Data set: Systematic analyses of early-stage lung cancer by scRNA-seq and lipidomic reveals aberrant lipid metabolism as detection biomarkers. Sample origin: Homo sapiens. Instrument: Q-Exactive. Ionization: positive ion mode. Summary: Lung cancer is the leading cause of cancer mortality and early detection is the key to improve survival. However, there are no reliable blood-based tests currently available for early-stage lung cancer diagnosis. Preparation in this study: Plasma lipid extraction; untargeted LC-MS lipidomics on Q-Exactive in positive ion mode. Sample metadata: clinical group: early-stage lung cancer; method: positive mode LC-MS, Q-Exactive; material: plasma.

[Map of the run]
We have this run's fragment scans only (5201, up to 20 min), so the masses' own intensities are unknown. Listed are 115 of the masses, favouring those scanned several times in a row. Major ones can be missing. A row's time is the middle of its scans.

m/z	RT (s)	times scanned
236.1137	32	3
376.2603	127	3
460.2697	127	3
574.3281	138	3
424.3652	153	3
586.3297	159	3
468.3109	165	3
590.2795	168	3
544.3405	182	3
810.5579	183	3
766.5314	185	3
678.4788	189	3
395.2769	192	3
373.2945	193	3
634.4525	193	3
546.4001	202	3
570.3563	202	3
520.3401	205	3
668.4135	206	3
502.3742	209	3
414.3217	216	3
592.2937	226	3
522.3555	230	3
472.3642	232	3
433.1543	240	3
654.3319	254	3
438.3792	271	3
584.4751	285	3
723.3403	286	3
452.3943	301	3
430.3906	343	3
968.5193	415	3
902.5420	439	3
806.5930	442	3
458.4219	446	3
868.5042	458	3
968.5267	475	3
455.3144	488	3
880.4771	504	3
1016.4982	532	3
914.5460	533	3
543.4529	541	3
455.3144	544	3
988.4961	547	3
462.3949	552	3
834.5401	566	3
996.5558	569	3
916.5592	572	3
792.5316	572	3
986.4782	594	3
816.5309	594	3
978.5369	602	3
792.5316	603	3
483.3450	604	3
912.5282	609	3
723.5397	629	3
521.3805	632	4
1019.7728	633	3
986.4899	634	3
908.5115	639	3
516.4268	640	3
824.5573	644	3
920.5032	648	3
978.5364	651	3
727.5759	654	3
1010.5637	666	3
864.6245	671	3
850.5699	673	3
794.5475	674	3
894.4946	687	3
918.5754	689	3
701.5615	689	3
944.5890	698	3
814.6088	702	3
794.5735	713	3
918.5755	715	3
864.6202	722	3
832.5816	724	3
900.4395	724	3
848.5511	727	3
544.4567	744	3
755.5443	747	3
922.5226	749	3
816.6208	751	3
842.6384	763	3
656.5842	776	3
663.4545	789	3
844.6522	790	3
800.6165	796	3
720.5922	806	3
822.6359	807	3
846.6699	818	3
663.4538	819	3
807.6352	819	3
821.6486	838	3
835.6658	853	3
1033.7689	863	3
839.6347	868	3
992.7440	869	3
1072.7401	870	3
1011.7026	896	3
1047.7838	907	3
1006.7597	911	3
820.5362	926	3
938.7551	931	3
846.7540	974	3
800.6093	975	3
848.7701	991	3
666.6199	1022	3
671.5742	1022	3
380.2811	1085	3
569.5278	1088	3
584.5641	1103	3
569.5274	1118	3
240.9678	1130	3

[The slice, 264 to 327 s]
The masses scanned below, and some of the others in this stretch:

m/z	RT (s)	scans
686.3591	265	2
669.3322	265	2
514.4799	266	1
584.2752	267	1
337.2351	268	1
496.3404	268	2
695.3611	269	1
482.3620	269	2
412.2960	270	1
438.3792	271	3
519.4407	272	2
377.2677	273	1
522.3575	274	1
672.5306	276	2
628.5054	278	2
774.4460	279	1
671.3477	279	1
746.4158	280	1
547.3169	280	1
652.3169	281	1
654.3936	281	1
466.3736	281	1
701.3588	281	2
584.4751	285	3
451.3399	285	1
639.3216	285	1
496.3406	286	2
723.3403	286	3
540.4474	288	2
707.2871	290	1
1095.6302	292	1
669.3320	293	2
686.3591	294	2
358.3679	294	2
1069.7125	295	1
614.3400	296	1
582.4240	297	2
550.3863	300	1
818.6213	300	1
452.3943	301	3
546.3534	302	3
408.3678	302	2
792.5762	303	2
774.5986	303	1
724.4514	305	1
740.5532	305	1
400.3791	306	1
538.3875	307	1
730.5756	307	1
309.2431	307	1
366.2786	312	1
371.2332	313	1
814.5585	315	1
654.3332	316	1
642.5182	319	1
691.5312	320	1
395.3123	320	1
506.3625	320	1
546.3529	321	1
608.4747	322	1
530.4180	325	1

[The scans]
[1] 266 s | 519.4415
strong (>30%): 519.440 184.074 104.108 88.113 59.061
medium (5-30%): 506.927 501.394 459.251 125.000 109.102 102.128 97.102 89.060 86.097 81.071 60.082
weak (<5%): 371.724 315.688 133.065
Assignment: By mass alone: 109.102 C8H13+, 104.108 C5H14NO+, 102.128 C6H16N+, 97.102 C7H13+, 89.060 C4H9O2+, 88.113 C5H14N+, 86.097 C5H12N+, 81.071 C6H9+, 60.082 C3H10N+, 59.061 C2H7N2+. Often a marker: 104.108 (choline); isomers are possible.

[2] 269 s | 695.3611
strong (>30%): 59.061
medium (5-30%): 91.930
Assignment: Ion formula probably C35H57N2O8P2+. Another ion of the same compound would help confirm this. (p = 0.53).
Assigned peaks: 59.061 C2H7N2+

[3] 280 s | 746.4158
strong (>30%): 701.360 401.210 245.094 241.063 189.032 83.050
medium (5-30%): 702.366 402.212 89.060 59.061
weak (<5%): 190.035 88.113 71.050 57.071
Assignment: Precursor loses C2H7N to 701.360. By mass alone: 89.060 C4H9O2+, 59.061 C2H7N2+.

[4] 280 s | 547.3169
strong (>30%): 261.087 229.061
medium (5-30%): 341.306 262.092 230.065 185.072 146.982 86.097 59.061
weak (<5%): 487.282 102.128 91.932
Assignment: By mass alone: 86.097 C5H12N+, 59.061 C2H7N2+.

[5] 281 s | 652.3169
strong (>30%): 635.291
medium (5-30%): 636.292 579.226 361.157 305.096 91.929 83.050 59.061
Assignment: Precursor loses NH3 to 635.291. By mass alone: 59.061 C2H7N2+. Candidate ion formulas, none certain: C42H42N3O4+ 0.21; C40H43N3NaO4+ 0.08.

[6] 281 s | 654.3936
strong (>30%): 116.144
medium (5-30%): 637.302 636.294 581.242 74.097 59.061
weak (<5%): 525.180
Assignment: By mass alone: 116.144 C7H18N+, 74.097 C4H12N+, 59.061 C2H7N2+.

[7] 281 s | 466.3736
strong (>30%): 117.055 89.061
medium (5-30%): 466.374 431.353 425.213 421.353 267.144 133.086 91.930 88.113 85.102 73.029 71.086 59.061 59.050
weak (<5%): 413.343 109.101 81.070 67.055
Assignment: Tentatively CCCCCCCCCCCCCOCCOCCOCCOCCOCC(=O)OC or a related isomer (C24H48O7, [M+NH4]+). (p = 0.57).
Assigned peaks: 466.374 C24H52NO7+ precursor; 421.353 C23H49O6+ (CH3NO lost); 267.144 C11H23O7+; 117.055 C5H9O3+; 109.101 C8H13+; 85.102 C6H13+; 81.070 C6H9+; 73.029 C3H5O2+; 71.086 C5H11+; 67.055 C5H7+; 59.050 C3H7O+

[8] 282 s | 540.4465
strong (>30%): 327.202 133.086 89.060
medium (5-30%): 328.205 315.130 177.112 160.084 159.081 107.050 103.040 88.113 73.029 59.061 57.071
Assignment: Tentatively CCCCCCCCCCCCCCOCCOCCOCCOCCOCCOCCOCCO or a related isomer (C28H58O8, [M+NH4]+). (p = 0.58).
Assigned peaks: 327.202 C14H31O8+; 159.081 C11H11O+; 107.050 C7H7O+; 103.040 C4H7O3+; 73.029 C3H5O2+; 57.071 C4H9+

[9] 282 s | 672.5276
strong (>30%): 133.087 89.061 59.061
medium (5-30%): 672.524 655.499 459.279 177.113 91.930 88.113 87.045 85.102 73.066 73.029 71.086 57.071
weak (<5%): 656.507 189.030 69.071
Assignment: Ion formula probably C34H74NO11+. This scan alone may not settle the call. (p = 0.71).
Ranked candidates for C34H70O11 [M+NH4]+: 0.25 CCCCCCCCCCCCCCOCCOCCOCCOCCOCCOCCOCCOCCOCCOCCO; 0.09 CCCCCCCCOCCOCCOCCOCCOCCOCCOCCOCCOCCOCCOCCCCCC; 0.66 something else
Assigned peaks: 672.524 C34H74NO11+ precursor; 655.499 C34H71O11+ (NH3 lost); 177.113 C8H17O4+; 133.087 C6H13O3+; 89.061 C4H9O2+; 87.045 C4H7O2+; 85.102 C6H13+; 73.066 C4H9O+; 73.029 C3H5O2+; 71.086 C5H11+; 69.071 C5H9+; 57.071 C4H9+

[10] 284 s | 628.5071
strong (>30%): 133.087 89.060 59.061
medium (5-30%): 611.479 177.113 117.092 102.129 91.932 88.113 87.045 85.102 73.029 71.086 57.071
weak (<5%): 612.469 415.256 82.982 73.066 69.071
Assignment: By mass alone: 102.129 C6H16N+, 89.060 C4H9O2+, 88.113 C5H14N+, 87.045 C4H7O2+, 85.102 C6H13+, 73.029 C3H5O2+, 71.086 C5H11+, 59.061 C2H7N2+, 57.071 C4H9+. Often a marker: 89.060 (polyethylene glycol unit); isomers are possible. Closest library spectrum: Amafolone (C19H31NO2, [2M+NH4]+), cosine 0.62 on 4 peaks; too weak to name it.

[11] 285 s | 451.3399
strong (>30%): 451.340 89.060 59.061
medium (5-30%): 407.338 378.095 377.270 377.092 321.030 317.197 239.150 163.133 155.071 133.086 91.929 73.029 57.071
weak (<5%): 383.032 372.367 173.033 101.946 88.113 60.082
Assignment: By mass alone: 163.133 C8H19O3+, 89.060 C4H9O2+, 88.113 C5H14N+, 73.029 C3H5O2+, 60.082 C3H10N+, 59.061 C2H7N2+, 57.071 C4H9+. Often a marker: 89.060 (polyethylene glycol unit); isomers are possible.

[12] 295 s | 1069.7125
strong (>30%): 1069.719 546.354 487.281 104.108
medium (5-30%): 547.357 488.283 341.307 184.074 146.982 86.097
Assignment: Ion formula C52H108N2NaO14P2+; adduct and structure open. (p = 0.99). Likely class: Glycerophospholipids.
Assigned peaks: 1069.719 C52H108N2NaO14P2+ precursor; 146.982 C2H5NaO4P+; 104.108 C5H14NO+; 86.097 C5H12N+

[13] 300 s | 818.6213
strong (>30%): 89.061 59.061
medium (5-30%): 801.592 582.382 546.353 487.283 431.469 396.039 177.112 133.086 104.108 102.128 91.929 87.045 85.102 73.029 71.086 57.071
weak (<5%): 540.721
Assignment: Ion C41H88NO14+, likely [M+NH4]+ of C41H84O14; structure open. (p = 0.86). Likely class: Organooxygen compounds.
Ranked candidates for C41H84O14 [M+NH4]+: 0.51 CCCCCCCCCCCCCCCOCCOCCOCCOCCOCCOCCOCCOCCOCCOCCOCCOCCOCCO; 0.49 something else
Assigned peaks: 546.353 C24H52NO12+; 177.112 C8H17O4+; 133.086 C6H13O3+; 89.061 C4H9O2+; 87.045 C4H7O2+; 85.102 C6H13+; 73.029 C3H5O2+; 71.086 C5H11+; 57.071 C4H9+

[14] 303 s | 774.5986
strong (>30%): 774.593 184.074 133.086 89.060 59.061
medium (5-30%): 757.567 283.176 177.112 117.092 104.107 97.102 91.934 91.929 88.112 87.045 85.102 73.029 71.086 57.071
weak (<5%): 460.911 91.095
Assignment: By mass alone: 104.107 C5H14NO+, 97.102 C7H13+, 89.060 C4H9O2+, 88.112 C5H14N+, 87.045 C4H7O2+, 85.102 C6H13+, 73.029 C3H5O2+, 71.086 C5H11+, 59.061 C2H7N2+, 57.071 C4H9+. Often a marker: 89.060 (polyethylene glycol unit); isomers are possible.

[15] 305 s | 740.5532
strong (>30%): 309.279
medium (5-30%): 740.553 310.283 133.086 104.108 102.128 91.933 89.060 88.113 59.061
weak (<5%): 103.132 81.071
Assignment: Ion formula C38H78NO12+; adduct and structure open. (p = 0.98).
Assigned peaks: 740.553 C38H78NO12+ precursor; 309.279 C20H37O2+; 133.086 C6H13O3+; 89.060 C4H9O2+; 81.071 C6H9+

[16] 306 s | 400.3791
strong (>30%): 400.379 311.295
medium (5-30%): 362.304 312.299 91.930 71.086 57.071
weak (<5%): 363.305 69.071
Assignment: Ion formula C24H50NO3+; adduct and structure open. (p = 0.98).
Ranked candidates for C24H50NO3 [M]+: 0.42 2-hydroxyethyl-dimethyl-(2-octadecanoyloxyethyl)azanium, CCCCCCCCCCCCCCCCCC(=O)OCC[N+](C)(C)CCO; 0.58 something else
Assigned peaks: 400.379 C24H50NO3+ precursor; 311.295 C20H39O2+ (C4H11NO lost); 71.086 C5H11+; 69.071 C5H9+; 57.071 C4H9+

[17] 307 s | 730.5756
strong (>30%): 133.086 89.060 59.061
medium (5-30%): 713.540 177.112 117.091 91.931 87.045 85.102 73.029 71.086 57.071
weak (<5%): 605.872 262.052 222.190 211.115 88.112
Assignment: By mass alone: 89.060 C4H9O2+, 87.045 C4H7O2+, 85.102 C6H13+, 73.029 C3H5O2+, 71.086 C5H11+, 59.061 C2H7N2+, 57.071 C4H9+. Often a marker: 89.060 (polyethylene glycol unit); isomers are possible.

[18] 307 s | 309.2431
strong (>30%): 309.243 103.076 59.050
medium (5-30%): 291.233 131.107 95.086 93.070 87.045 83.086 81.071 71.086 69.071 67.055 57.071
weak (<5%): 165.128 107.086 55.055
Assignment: Ion formula probably C19H33O3+. (p = 0.74).
Assigned peaks: 309.243 C19H33O3+ precursor; 291.233 C19H31O2+ (H2O lost); 165.128 C11H17O+; 131.107 C7H15O2+; 107.086 C8H11+; 103.076 C5H11O2+; 95.086 C7H11+; 93.070 C7H9+; 87.045 C4H7O2+; 83.086 C6H11+; 81.071 C6H9+; 71.086 C5H11+; 69.071 C5H9+; 67.055 C5H7+; 59.050 C3H7O+; 57.071 C4H9+; 55.055 C4H7+

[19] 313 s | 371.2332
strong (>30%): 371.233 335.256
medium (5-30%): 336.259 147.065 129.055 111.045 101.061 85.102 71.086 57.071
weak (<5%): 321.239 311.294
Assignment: Ion C19H37ClNaO3+, likely [M+Na]+ of C19H37ClO3; structure open. (p = 0.91).
Ranked candidates for C19H37ClO3 [M+Na]+: 0.11 methyl 9-chloro-10-hydroxyoctadecanoate, CCCCCCCCC(O)C(Cl)CCCCCCCC(=O)OC; 0.09 methyl 10-chloro-9-hydroxyoctadecanoate, CCCCCCCCC(Cl)C(O)CCCCCCCC(=O)OC; 0.08 (3-chloro-2-hydroxypropyl) hexadecanoate, CCCCCCCCCCCCCCCC(=O)OCC(O)CCl; 0.06 methyl 11-chloro-12-hydroxyoctadecanoate, CCCCCCC(O)C(Cl)CCCCCCCCCC(=O)OC; 0.05 methyl 12-chloro-11-hydroxyoctadecanoate, CCCCCCC(Cl)C(O)CCCCCCCCCC(=O)OC; 0.61 something else
Assigned peaks: 371.233 C19H37ClNaO3+ precursor; 335.256 C19H36NaO3+ (HCl lost); 101.061 C5H9O2+; 85.102 C6H13+; 71.086 C5H11+; 57.071 C4H9+

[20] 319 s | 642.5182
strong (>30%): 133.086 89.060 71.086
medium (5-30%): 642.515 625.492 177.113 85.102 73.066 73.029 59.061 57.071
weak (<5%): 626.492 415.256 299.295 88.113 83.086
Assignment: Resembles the [M+NH4]+ spectrum of Polidocanol (CCCCCCCCCCCCOCCOCCOCCOCCOCCOCCOCCOCCOCCO, m/z 600.4681); the precursor differs by +C3H6. So [M+NH4]+ of C33H68O10. Most simply C3H6 more (longer chain), position undetermined. The link is tentative.
Assigned peaks: 642.515 C33H72NO10+ precursor; 625.492 C33H69O10+ (NH3 lost); 415.256 C18H39O10+; 299.295 C19H39O2+; 177.113 C8H17O4+; 133.086 C6H13O3+; 89.060 C4H9O2+; 85.102 C6H13+; 83.086 C6H11+; 73.066 C4H9O+; 71.086 C5H11+; 57.071 C4H9+

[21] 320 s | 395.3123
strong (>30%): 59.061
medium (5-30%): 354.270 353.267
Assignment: Ion formula C19H43N2O6+; adduct and structure open. Another ion of the same compound would help confirm this. (p = 0.95).
Assigned peaks: 353.267 C16H37N2O6+ (C3H6 lost); 59.061 C2H7N2+

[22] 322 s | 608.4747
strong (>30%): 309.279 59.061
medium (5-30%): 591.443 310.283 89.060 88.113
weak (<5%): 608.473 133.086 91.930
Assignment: Ion C32H66NO9+, likely [M+NH4]+ of C32H62O9; structure open. (p = 0.99).
Ranked candidates for C32H62O9 [M+NH4]+: 0.13 CCCCCCCCC=CCCCCCCCC(=O)OCCOCCOCCOCCOCCOCCOCCO (in silico); 0.87 something else
Assigned peaks: 608.473 C32H66NO9+ precursor; 309.279 C20H37O2+

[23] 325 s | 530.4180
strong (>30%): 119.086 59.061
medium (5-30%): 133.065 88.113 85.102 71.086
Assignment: By mass alone: 119.086 C9H11+, 88.113 C5H14N+, 85.102 C6H13+, 71.086 C5H11+, 59.061 C2H7N2+.

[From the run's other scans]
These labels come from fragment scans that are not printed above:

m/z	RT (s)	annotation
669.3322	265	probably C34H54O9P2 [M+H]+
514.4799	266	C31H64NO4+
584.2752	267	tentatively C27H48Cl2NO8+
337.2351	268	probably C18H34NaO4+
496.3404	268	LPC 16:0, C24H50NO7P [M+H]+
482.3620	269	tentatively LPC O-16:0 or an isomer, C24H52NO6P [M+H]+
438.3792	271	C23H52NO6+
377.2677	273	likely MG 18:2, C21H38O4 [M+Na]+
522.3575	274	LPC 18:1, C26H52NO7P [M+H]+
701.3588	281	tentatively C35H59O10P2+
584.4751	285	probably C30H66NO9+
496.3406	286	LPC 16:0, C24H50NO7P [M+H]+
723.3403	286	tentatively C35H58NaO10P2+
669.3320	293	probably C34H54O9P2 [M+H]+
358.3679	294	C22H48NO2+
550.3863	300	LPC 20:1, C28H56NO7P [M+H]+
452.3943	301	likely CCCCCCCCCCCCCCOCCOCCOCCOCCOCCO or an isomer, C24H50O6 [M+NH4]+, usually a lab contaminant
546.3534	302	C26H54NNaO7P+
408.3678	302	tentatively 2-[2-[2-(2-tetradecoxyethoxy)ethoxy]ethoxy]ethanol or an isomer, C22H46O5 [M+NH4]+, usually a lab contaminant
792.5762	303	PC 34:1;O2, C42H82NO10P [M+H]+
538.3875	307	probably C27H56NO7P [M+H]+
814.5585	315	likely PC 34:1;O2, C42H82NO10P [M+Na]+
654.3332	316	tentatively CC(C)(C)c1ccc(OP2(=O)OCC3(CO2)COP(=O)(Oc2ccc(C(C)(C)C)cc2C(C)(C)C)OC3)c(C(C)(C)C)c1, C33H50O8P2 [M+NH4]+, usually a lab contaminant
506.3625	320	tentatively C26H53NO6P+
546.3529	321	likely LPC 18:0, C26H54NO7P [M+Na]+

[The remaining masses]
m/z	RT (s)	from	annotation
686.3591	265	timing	probably [M+NH4]+ of the molecule that gives 669.3322 (C34H54O9P2)
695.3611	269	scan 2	tentatively C35H57N2O8P2+
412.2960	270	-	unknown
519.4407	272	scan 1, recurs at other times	unknown (perhaps background, or a peak's tail)
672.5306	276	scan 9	tentatively C34H74NO11+
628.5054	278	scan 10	unknown
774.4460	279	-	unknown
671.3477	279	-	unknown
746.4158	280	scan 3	unknown
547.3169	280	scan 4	unknown
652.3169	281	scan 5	unknown
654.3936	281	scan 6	unknown
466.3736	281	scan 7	tentatively CCCCCCCCCCCCCOCCOCCOCCOCCOCC(=O)OC or an isomer, C24H48O7 [M+NH4]+, usually a lab contaminant
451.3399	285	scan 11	unknown
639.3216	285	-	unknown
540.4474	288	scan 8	tentatively CCCCCCCCCCCCCCOCCOCCOCCOCCOCCOCCOCCO or an isomer, C28H58O8 [M+NH4]+, usually a lab contaminant
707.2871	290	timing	probably [M+K]+ of the molecule that gives 669.3320 (C34H54O9P2)
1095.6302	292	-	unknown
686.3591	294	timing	probably [M+NH4]+ of the molecule that gives 669.3320 (C34H54O9P2)
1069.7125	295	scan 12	C52H108N2NaO14P2+
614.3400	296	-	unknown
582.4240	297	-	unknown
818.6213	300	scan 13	probably C41H84O14 [M+NH4]+
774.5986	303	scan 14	unknown
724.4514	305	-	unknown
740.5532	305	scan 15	C38H78NO12+
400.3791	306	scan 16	C24H50NO3+
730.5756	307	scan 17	unknown
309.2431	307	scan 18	tentatively C19H33O3+
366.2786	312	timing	probably [M+NH4]+ of the molecule that gives 371.2332 (C19H37ClO3)
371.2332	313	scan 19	probably C19H37ClO3 [M+Na]+
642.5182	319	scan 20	probably C33H68O10 [M+NH4]+
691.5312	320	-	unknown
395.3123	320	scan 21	probably C19H43N2O6+
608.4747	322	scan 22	probably C32H62O9 [M+NH4]+
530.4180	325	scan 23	unknown

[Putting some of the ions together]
- At 265 s, 2 masses probably come from one molecule, C34H54O9P2: 669.3322 [M+H]+ and 686.3591 [M+NH4]+.
- At 293 s, 3 masses probably come from one molecule, C34H54O9P2: 669.3320 [M+H]+, 686.3591 [M+NH4]+ and 707.2871 [M+K]+.
- At 313 s, 2 masses probably come from one molecule, C19H37ClO3: 371.2332 [M+Na]+ and 366.2786 [M+NH4]+.